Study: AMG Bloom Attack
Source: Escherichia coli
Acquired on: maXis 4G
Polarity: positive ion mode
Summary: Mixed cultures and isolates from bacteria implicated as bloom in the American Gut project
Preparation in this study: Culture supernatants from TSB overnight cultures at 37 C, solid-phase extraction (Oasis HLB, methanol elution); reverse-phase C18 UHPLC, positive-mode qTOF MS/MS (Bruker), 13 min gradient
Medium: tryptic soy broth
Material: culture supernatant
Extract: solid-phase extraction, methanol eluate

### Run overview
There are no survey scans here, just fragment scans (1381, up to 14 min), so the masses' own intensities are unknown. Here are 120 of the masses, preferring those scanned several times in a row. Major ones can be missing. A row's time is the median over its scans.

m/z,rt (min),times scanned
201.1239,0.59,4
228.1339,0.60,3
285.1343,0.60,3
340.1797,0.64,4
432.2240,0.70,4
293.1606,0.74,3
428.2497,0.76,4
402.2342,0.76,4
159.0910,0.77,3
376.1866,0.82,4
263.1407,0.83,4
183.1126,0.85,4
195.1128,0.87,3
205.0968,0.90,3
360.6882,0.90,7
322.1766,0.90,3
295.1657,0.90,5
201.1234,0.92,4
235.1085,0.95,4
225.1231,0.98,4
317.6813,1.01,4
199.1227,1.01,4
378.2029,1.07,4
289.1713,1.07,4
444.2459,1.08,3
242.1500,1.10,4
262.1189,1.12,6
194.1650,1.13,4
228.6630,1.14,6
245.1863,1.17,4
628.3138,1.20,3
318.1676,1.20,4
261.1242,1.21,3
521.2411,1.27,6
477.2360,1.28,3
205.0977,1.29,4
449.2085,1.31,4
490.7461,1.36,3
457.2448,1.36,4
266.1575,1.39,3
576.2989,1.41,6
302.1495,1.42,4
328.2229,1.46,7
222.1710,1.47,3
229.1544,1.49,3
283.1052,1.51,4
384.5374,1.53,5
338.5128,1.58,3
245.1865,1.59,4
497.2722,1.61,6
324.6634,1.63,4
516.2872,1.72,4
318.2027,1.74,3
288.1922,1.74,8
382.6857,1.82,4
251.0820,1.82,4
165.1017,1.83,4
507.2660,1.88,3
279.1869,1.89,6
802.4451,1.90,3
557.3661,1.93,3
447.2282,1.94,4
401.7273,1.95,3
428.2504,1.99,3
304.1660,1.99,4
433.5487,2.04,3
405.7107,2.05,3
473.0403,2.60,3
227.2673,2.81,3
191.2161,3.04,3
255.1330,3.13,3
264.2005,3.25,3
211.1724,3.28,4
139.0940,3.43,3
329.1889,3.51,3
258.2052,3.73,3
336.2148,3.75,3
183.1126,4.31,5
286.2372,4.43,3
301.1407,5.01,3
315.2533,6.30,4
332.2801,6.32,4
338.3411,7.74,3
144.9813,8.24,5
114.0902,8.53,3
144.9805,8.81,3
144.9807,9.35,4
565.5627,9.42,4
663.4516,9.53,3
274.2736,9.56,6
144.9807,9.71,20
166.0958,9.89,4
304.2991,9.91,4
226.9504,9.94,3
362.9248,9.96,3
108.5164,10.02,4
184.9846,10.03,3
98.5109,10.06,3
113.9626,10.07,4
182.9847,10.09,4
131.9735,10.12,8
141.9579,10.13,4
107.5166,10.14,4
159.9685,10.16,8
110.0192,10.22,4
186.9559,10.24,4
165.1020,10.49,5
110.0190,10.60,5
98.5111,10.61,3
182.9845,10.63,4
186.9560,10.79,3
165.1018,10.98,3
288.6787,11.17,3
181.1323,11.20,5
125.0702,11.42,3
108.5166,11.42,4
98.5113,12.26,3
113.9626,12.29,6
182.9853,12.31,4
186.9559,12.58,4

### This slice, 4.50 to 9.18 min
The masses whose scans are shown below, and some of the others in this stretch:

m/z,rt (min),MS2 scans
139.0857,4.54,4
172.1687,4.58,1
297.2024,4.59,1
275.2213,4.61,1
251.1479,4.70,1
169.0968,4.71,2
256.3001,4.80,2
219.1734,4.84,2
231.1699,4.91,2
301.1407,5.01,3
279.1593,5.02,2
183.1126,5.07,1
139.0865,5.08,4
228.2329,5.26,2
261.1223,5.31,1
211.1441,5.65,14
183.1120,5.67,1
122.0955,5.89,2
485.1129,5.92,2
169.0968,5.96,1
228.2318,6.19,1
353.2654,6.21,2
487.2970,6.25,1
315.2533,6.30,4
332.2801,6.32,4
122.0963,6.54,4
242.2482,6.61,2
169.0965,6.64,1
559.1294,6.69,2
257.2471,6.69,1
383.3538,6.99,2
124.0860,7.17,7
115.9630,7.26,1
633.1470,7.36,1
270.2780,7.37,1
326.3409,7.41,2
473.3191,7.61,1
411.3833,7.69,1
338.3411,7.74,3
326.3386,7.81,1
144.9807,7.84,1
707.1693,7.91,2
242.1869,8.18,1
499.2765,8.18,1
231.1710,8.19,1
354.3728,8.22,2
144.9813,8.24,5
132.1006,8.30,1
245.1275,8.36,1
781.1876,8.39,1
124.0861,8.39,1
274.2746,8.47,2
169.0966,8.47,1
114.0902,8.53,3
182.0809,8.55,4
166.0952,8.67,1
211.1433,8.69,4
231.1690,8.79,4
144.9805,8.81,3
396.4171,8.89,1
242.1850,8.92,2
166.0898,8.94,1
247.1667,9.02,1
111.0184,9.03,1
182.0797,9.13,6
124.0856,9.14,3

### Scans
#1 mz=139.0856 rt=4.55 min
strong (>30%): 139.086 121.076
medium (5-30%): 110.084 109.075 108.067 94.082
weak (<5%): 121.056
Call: C7H11N2O+; most likely C7H10N2O as [M+H]+. No structure assigned.
Possible structures for C7H10N2O [M+H]+ (probability): 2-(3-methylpyrazin-2-yl)ethanol, Cc1nccnc1CCO, p=23% | 2-(6-methylpyrazin-2-yl)ethanol, Cc1cncc(CCO)n1, p=21% | 2-(5-methylpyrazin-2-yl)ethanol, Cc1cnc(CCO)cn1, p=5% | 3-(2-methyl-1H-imidazol-5-yl)prop-2-en-1-ol, Cc1ncc(C=CCO)[nH]1, p=3% | other, p=48%
Annotated peaks: m/z 139.086 precursor | m/z 121.076 C7H9N2+ (loss of H2O) | m/z 109.075 C6H9N2+ (loss of CH2O)

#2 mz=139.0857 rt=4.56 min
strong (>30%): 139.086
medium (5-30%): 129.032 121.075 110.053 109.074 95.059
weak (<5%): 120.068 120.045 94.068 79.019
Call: Composition C7H11N2O+; not identified further.
Annotated peaks: m/z 139.086 precursor | m/z 121.075 C7H9N2+ (loss of H2O) | m/z 109.074 C6H9N2+ (loss of CH2O) | m/z 95.059 C5H7N2+ (loss of C2H4O) | m/z 79.019 C5H3O+ (loss of C2H8N2)

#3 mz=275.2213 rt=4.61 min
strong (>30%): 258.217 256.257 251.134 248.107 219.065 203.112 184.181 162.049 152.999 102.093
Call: Best ion formula, uncertain: C15H31O4+.

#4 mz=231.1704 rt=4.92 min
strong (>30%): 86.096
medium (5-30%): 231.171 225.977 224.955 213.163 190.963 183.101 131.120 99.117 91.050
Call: C11H23N2O3+; most likely C11H22N2O3 as [M+H]+. No structure assigned. Likely class: Carboxylic acids and derivatives.
Annotated peaks: m/z 231.171 precursor | m/z 99.117 C7H15+ (loss of C4H8N2O3) | m/z 91.050 C2H7N2O2+ (loss of C9H16O) | m/z 86.096 C5H12N+ (loss of C6H11NO3)

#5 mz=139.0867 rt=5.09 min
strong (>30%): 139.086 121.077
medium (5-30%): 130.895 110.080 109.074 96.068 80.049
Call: C7H11N2O+; most likely C7H10N2O as [M+H]+. No structure assigned.
Possible structures for C7H10N2O [M+H]+ (probability): 2-(3-methylpyrazin-2-yl)ethanol, Cc1nccnc1CCO, p=23% | 2-(6-methylpyrazin-2-yl)ethanol, Cc1cncc(CCO)n1, p=21% | 2-(5-methylpyrazin-2-yl)ethanol, Cc1cnc(CCO)cn1, p=5% | 3-(2-methyl-1H-imidazol-5-yl)prop-2-en-1-ol, Cc1ncc(C=CCO)[nH]1, p=3% | other, p=48%
Annotated peaks: m/z 139.086 precursor | m/z 121.077 C7H9N2+ (loss of H2O) | m/z 80.049 C5H6N+ (loss of C2H5NO)

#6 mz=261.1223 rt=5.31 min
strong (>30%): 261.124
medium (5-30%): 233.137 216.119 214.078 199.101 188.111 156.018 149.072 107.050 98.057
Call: Best ion formula, uncertain: C14H17N2O3+. A better scan would help confirm this.

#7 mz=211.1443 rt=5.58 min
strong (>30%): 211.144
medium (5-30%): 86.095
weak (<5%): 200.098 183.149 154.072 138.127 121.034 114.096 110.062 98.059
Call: Composition C11H19N2O2+; not identified further. Likely class: Carboxylic acids and derivatives.
Possible structures for C11H18N2O2 [M+H]+ (probability): Cyclo(proline-leucine), CC(C)CC1NC(=O)C2CCCN2C1=O, p=25% | CCCCC1NC(=O)C2CCCN2C1=O, p=7% | other, p=68%
Annotated peaks: m/z 211.144 precursor | m/z 183.149 C10H19N2O+ (loss of CO) | m/z 138.127 C9H16N+ (loss of C2H3NO2) | m/z 98.059 C5H8NO+ (loss of C6H11NO) | m/z 86.095 C5H12N+ (loss of C6H7NO2)

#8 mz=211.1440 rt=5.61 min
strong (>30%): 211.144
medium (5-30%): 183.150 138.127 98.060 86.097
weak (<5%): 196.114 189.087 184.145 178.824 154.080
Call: Composition C11H19N2O2+; not identified further. Likely class: Carboxylic acids and derivatives.
Possible structures for C11H18N2O2 [M+H]+ (probability): Cyclo(proline-leucine), CC(C)CC1NC(=O)C2CCCN2C1=O, p=20% | CCCCC1NC(=O)C2CCCN2C1=O, p=8% | other, p=72%
Annotated peaks: m/z 211.144 precursor | m/z 183.150 C10H19N2O+ (loss of CO) | m/z 138.127 C9H16N+ (loss of C2H3NO2) | m/z 98.060 C5H8NO+ (loss of C6H11NO) | m/z 86.097 C5H12N+ (loss of C6H7NO2)

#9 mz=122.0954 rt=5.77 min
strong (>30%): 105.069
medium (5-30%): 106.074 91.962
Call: Composition C8H12N+; not identified further.
Annotated peaks: m/z 105.069 C8H9+ (loss of NH3)

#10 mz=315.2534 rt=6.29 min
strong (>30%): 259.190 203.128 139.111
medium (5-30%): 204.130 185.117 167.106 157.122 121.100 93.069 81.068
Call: Dibutyl sebacate, C18H34O4, [M+H]+, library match (level 2). SMILES CCCCOC(=O)CCCCCCCCC(=O)OCCCC.
Annotated peaks: m/z 259.190 C14H27O4+ (loss of C4H8) | m/z 203.128 C10H19O4+ (loss of C8H16) | m/z 185.117 C10H17O3+ (loss of C8H18O) | m/z 167.106 C10H15O2+ | m/z 157.122 C9H17O2+ (loss of C9H18O2) | m/z 139.111 C9H15O+ (loss of C9H20O3) | m/z 121.100 C9H13+ | m/z 93.069 C7H9+

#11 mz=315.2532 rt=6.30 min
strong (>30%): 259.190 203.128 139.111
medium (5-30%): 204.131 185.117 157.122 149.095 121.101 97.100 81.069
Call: C18H34O4, seen as [M+H]+. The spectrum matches Dibutyl sebacate, CCCCOC(=O)CCCCCCCCC(=O)OCCCC (MSI level 2). Stereochemistry is not determined.
Annotated peaks: m/z 259.190 C14H27O4+ (loss of C4H8) | m/z 203.128 C10H19O4+ (loss of C8H16) | m/z 185.117 C10H17O3+ (loss of C8H18O) | m/z 157.122 C9H17O2+ (loss of C9H18O2) | m/z 149.095 C10H13O+ | m/z 139.111 C9H15O+ (loss of C9H20O3) | m/z 121.101 C9H13+ | m/z 97.100 C7H13+ | m/z 81.069 C6H9+

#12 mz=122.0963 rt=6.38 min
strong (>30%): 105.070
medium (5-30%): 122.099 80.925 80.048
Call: Composition C8H12N+; not identified further.
Annotated peaks: m/z 105.070 C8H9+ (loss of NH3) | m/z 80.048 C5H6N+ (loss of C3H6)

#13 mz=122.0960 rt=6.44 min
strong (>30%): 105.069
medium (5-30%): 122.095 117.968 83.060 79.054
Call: Composition C8H12N+; not identified further. Likely class: Benzene and substituted derivatives.
Annotated peaks: m/z 122.095 precursor | m/z 105.069 C8H9+ (loss of NH3) | m/z 79.054 C6H7+ (loss of C2H5N)

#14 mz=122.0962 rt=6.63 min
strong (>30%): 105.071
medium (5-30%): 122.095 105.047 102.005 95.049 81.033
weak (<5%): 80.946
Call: Composition C8H12N+; not identified further.
Annotated peaks: m/z 122.095 precursor | m/z 105.071 C8H9+ (loss of NH3)

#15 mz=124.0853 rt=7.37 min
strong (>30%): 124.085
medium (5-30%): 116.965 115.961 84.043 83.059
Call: Best ion formula, uncertain: C6H10N3+.

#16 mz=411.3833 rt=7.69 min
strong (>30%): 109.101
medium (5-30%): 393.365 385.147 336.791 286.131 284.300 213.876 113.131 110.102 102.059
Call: Composition C26H51O3+; not identified further. A better scan would help confirm this.
Annotated peaks: m/z 113.131 C8H17+ | m/z 109.101 C8H13+

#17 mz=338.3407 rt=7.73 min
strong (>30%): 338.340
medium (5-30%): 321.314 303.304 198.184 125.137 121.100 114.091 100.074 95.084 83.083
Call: Best ion formula, uncertain: C22H44NO+.
Annotated peaks: m/z 338.340 precursor | m/z 321.314 C22H41O+ (loss of NH3) | m/z 303.304 C22H39+ (loss of H2O + NH3) | m/z 198.184 C12H24NO+ (loss of C10H20) | m/z 121.100 C9H13+ | m/z 114.091 C6H12NO+ | m/z 100.074 C5H10NO+ | m/z 95.084 C7H11+

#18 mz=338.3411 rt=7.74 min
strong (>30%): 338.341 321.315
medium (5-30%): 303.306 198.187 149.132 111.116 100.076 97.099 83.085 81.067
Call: C22H44NO+; most likely C22H43NO as [M+H]+. No structure assigned. Likely class: Fatty Acyls.
Annotated peaks: m/z 338.341 precursor | m/z 321.315 C22H41O+ (loss of NH3) | m/z 303.306 C22H39+ (loss of H2O + NH3) | m/z 149.132 C11H17+ | m/z 111.116 C8H15+ | m/z 100.076 C5H10NO+ | m/z 97.099 C7H13+ | m/z 83.085 C6H11+

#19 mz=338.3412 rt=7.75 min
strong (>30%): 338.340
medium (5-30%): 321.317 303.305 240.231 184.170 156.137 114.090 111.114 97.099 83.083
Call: C22H44NO+; most likely C22H43NO as [M+H]+. No structure assigned.
Annotated peaks: m/z 338.340 precursor | m/z 321.317 C22H41O+ (loss of NH3) | m/z 303.305 C22H39+ (loss of H2O + NH3) | m/z 240.231 C15H30NO+ (loss of C7H14) | m/z 184.170 C11H22NO+ (loss of C11H22) | m/z 156.137 C9H18NO+ (loss of C13H26) | m/z 114.090 C6H12NO+

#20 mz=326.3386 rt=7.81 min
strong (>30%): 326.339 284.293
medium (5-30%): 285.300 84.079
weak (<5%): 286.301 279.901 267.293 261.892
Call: C21H44NO+; most likely C21H43NO as [M+H]+. No structure assigned.
Possible structures for C21H43NO [M+H]+ (probability): N-propan-2-yloctadecanamide, CCCCCCCCCCCCCCCCCC(=O)NC(C)C, p=43% | other, p=57%
Annotated peaks: m/z 326.339 precursor | m/z 284.293 C18H38NO+ (loss of C3H6) | m/z 84.079 C5H10N+

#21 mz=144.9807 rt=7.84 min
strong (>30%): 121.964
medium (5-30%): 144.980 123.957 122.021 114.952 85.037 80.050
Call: Best ion formula, uncertain: C2H7ClO3P+. A better scan would help confirm this. Some main peaks are unassigned, so the spectrum may be mixed.

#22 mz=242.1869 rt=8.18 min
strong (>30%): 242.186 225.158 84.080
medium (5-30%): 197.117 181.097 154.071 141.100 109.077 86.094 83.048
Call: Best ion formula, uncertain: C12H24N3O2+. A better scan would help confirm this.

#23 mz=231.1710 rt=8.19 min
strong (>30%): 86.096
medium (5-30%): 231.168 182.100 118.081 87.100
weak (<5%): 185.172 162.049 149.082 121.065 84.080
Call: C11H23N2O3+; most likely C11H22N2O3 as [M+H]+. No structure assigned. A better scan would help confirm this.
Annotated peaks: m/z 231.168 precursor | m/z 86.096 C5H12N+ (loss of C6H11NO3)

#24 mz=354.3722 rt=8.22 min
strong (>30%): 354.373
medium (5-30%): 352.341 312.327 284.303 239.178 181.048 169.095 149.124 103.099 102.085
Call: Best ion formula, uncertain: C23H48NO+. A better scan would help confirm this.

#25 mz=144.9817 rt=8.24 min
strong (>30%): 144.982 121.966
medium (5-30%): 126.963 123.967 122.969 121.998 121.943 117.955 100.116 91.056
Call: Best ion formula, uncertain: C2H7ClO3P+. Some main peaks are unassigned, so the spectrum may be mixed.

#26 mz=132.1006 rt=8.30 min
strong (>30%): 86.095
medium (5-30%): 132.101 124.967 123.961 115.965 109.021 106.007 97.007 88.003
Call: [M+H]+ of C6H13NO2; a weak lead is Leucine, CC(C)CC(N)C(=O)O or something close to it. Likely class: Carboxylic acids and derivatives.
Annotated peaks: m/z 132.101 precursor | m/z 86.095 C5H12N+ (loss of CH2O2)

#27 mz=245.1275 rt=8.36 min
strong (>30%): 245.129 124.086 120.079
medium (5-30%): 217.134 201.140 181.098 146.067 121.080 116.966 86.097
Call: Composition C14H17N2O2+; not identified further. A better scan would help confirm this.

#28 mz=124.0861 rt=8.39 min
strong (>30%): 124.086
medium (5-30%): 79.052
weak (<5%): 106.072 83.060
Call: Composition C6H10N3+; not identified further. A better scan would help confirm this.

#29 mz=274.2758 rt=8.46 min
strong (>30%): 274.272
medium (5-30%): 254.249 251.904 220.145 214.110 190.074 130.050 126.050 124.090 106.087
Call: Best ion formula, uncertain: C16H36NO2+. A better scan would help confirm this.

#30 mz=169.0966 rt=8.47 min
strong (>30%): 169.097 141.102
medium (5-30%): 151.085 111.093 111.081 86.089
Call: C8H13N2O2+; most likely C8H12N2O2 as [M+H]+. No structure assigned.
Possible structures for C8H12N2O2 [M+H]+ (probability): 6-oxo-1,7-diazaspiro[4.4]nonane-1-carbaldehyde, O=CN1CCCC12CCNC2=O, p=28% | 3-butylidenepiperazine-2,5-dione, CCCC=C1NC(=O)CNC1=O, p=10% | 9-oxa-3,6-diazatricyclo[6.2.1.01,6]undecan-5-one, O=C1CNCC23COC(CN12)C3, p=4% | other, p=58%
Annotated peaks: m/z 169.097 precursor | m/z 151.085 C8H11N2O+ (loss of H2O) | m/z 141.102 C7H13N2O+ (loss of CO) | m/z 111.081 C7H11O+ (loss of CH2N2O)

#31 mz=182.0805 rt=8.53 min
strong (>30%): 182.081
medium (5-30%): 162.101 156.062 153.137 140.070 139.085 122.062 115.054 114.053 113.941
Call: Composition C9H12NO3+; not identified further. A better scan would help confirm this.

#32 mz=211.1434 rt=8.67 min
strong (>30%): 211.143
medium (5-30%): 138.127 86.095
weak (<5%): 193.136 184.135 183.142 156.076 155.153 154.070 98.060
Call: Composition C11H19N2O2+; not identified further. Likely class: Carboxylic acids and derivatives.
Possible structures for C11H18N2O2 [M+H]+ (probability): Cyclo(proline-leucine), CC(C)CC1NC(=O)C2CCCN2C1=O, p=19% | CCCCC1NC(=O)C2CCCN2C1=O, p=13% | other, p=68%
Annotated peaks: m/z 211.143 precursor | m/z 155.153 C9H19N2+ (loss of C2O2) | m/z 138.127 C9H16N+ (loss of C2H3NO2) | m/z 98.060 C5H8NO+ (loss of C6H11NO) | m/z 86.095 C5H12N+ (loss of C6H7NO2)

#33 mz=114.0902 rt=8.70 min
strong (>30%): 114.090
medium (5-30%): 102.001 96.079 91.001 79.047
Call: Best ion formula, uncertain: C6H12NO+. A better scan would help confirm this.

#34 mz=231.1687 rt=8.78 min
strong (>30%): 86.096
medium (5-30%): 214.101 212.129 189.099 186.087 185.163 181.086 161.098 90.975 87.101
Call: [M+H]+ of C11H22N2O3; a weak lead is ValylIsoleucine, CCC(C)C(NC(=O)C(N)C(C)C)C(=O)O or something close to it. A better scan would help confirm this.
Annotated peaks: m/z 185.163 C10H21N2O+ (loss of CH2O2) | m/z 86.096 C5H12N+ (loss of C6H11NO3)

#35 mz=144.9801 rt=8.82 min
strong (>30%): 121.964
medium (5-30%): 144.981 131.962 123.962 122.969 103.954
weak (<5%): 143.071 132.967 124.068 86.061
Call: Likely inorganic or metal-containing ion.

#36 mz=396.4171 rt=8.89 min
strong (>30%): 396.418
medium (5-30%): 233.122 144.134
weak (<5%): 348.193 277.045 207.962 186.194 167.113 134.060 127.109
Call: Best ion formula, uncertain: C26H54NO+. A better scan would help confirm this.

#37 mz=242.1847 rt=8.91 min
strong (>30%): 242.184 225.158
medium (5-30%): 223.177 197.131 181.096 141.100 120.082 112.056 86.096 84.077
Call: Best ion formula, uncertain: C12H24N3O2+. A better scan would help confirm this.

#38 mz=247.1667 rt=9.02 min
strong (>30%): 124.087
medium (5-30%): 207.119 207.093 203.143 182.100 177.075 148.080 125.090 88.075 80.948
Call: Best ion formula, uncertain: C12H19N6+. A better scan would help confirm this.
Annotated peaks: m/z 124.087 C6H10N3+ (loss of C6H9N3)

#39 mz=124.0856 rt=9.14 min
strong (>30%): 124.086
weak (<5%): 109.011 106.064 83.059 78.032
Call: Composition C6H10N3+; not identified further. A better scan would help confirm this.

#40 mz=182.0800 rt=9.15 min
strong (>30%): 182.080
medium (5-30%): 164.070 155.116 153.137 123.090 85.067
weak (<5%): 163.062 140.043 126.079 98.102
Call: Best ion formula, uncertain: C9H12NO3+. A better scan would help confirm this.

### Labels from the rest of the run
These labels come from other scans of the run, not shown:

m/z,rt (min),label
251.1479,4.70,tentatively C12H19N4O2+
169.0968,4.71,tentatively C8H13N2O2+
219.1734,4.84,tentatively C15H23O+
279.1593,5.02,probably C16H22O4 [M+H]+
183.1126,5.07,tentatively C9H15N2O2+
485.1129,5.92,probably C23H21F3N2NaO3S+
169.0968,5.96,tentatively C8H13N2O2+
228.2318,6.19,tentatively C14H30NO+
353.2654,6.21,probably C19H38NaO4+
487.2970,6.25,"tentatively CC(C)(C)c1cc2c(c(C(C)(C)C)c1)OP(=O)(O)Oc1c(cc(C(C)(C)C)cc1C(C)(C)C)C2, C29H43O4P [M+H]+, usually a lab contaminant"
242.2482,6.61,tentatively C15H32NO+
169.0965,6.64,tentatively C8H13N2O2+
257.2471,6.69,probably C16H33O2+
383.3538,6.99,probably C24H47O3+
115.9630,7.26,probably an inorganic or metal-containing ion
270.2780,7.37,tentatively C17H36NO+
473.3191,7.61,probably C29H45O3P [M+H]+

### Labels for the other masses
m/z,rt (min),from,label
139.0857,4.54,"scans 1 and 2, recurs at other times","probably C7H10N2O [M+H]+ (perhaps background, or a peak's tail)"
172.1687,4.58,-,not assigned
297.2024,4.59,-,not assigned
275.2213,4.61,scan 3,tentatively C15H31O4+
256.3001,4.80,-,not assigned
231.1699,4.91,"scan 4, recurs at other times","probably C11H22N2O3 [M+H]+ (perhaps background, or a peak's tail)"
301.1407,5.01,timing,probably [M+Na]+ of the molecule that gives 279.1593 (C16H22O4)
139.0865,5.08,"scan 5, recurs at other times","probably C7H10N2O [M+H]+ (perhaps background, or a peak's tail)"
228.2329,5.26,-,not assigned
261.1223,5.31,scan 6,tentatively C14H17N2O3+
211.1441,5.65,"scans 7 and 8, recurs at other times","C11H19N2O2+ (perhaps background, or a peak's tail)"
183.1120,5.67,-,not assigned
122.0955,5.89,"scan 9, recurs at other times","C8H12N+ (perhaps background, or a peak's tail)"
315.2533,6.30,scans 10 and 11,"putatively Dibutyl sebacate, C18H34O4 [M+H]+, usually a lab contaminant"
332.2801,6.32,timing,"probably [M+NH4]+ of the molecule that gives 315.2533 (putatively Dibutyl sebacate), usually a lab contaminant"
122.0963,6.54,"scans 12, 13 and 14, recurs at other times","C8H12N+ (perhaps background, or a peak's tail)"
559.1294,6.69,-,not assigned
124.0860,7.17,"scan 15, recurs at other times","tentatively C6H10N3+ (perhaps background, or a peak's tail)"
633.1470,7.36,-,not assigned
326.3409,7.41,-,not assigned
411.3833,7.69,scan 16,probably C26H51O3+
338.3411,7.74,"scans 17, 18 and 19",probably C22H43NO [M+H]+
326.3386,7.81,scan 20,probably C21H43NO [M+H]+
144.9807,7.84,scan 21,tentatively C2H7ClO3P+ (the spectrum may be mixed)
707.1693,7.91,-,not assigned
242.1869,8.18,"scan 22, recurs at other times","tentatively C12H24N3O2+ (perhaps background, or a peak's tail)"
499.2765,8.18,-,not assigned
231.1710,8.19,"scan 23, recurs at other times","probably C11H22N2O3 [M+H]+ (perhaps background, or a peak's tail)"
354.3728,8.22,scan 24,tentatively C23H48NO+
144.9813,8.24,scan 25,tentatively C2H7ClO3P+ (the spectrum may be mixed)
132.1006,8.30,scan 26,"tentatively Leucine or an isomer, C6H13NO2 [M+H]+"
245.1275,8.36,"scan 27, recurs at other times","probably C14H17N2O2+ (perhaps background, or a peak's tail)"
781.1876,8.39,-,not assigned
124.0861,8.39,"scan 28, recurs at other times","probably C6H10N3+ (perhaps background, or a peak's tail)"
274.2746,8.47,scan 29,tentatively C16H36NO2+
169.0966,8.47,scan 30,probably C8H12N2O2 [M+H]+
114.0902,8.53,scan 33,tentatively C6H12NO+
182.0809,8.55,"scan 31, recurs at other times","probably C9H12NO3+ (perhaps background, or a peak's tail)"
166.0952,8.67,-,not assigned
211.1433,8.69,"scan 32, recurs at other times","C11H19N2O2+ (perhaps background, or a peak's tail)"
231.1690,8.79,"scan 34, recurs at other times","tentatively ValylIsoleucine or an isomer, C11H22N2O3 [M+H]+ (perhaps background, or a peak's tail)"
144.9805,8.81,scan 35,probably an inorganic or metal-containing ion
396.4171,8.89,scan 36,tentatively C26H54NO+
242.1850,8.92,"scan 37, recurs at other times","tentatively C12H24N3O2+ (perhaps background, or a peak's tail)"
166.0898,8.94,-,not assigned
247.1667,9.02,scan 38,tentatively C12H19N6+
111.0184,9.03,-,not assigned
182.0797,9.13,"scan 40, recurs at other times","tentatively C9H12NO3+ (perhaps background, or a peak's tail)"
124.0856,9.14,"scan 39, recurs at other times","probably C6H10N3+ (perhaps background, or a peak's tail)"

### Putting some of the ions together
- At 5.02 min, 2 masses probably come from one molecule, C16H22O4: 279.1593 [M+H]+ and 301.1407 [M+Na]+.
- At 6.30 min, 2 masses probably come from one molecule, putatively Dibutyl sebacate (C18H34O4), usually a lab contaminant: 315.2533 [M+H]+ and 332.2801 [M+NH4]+.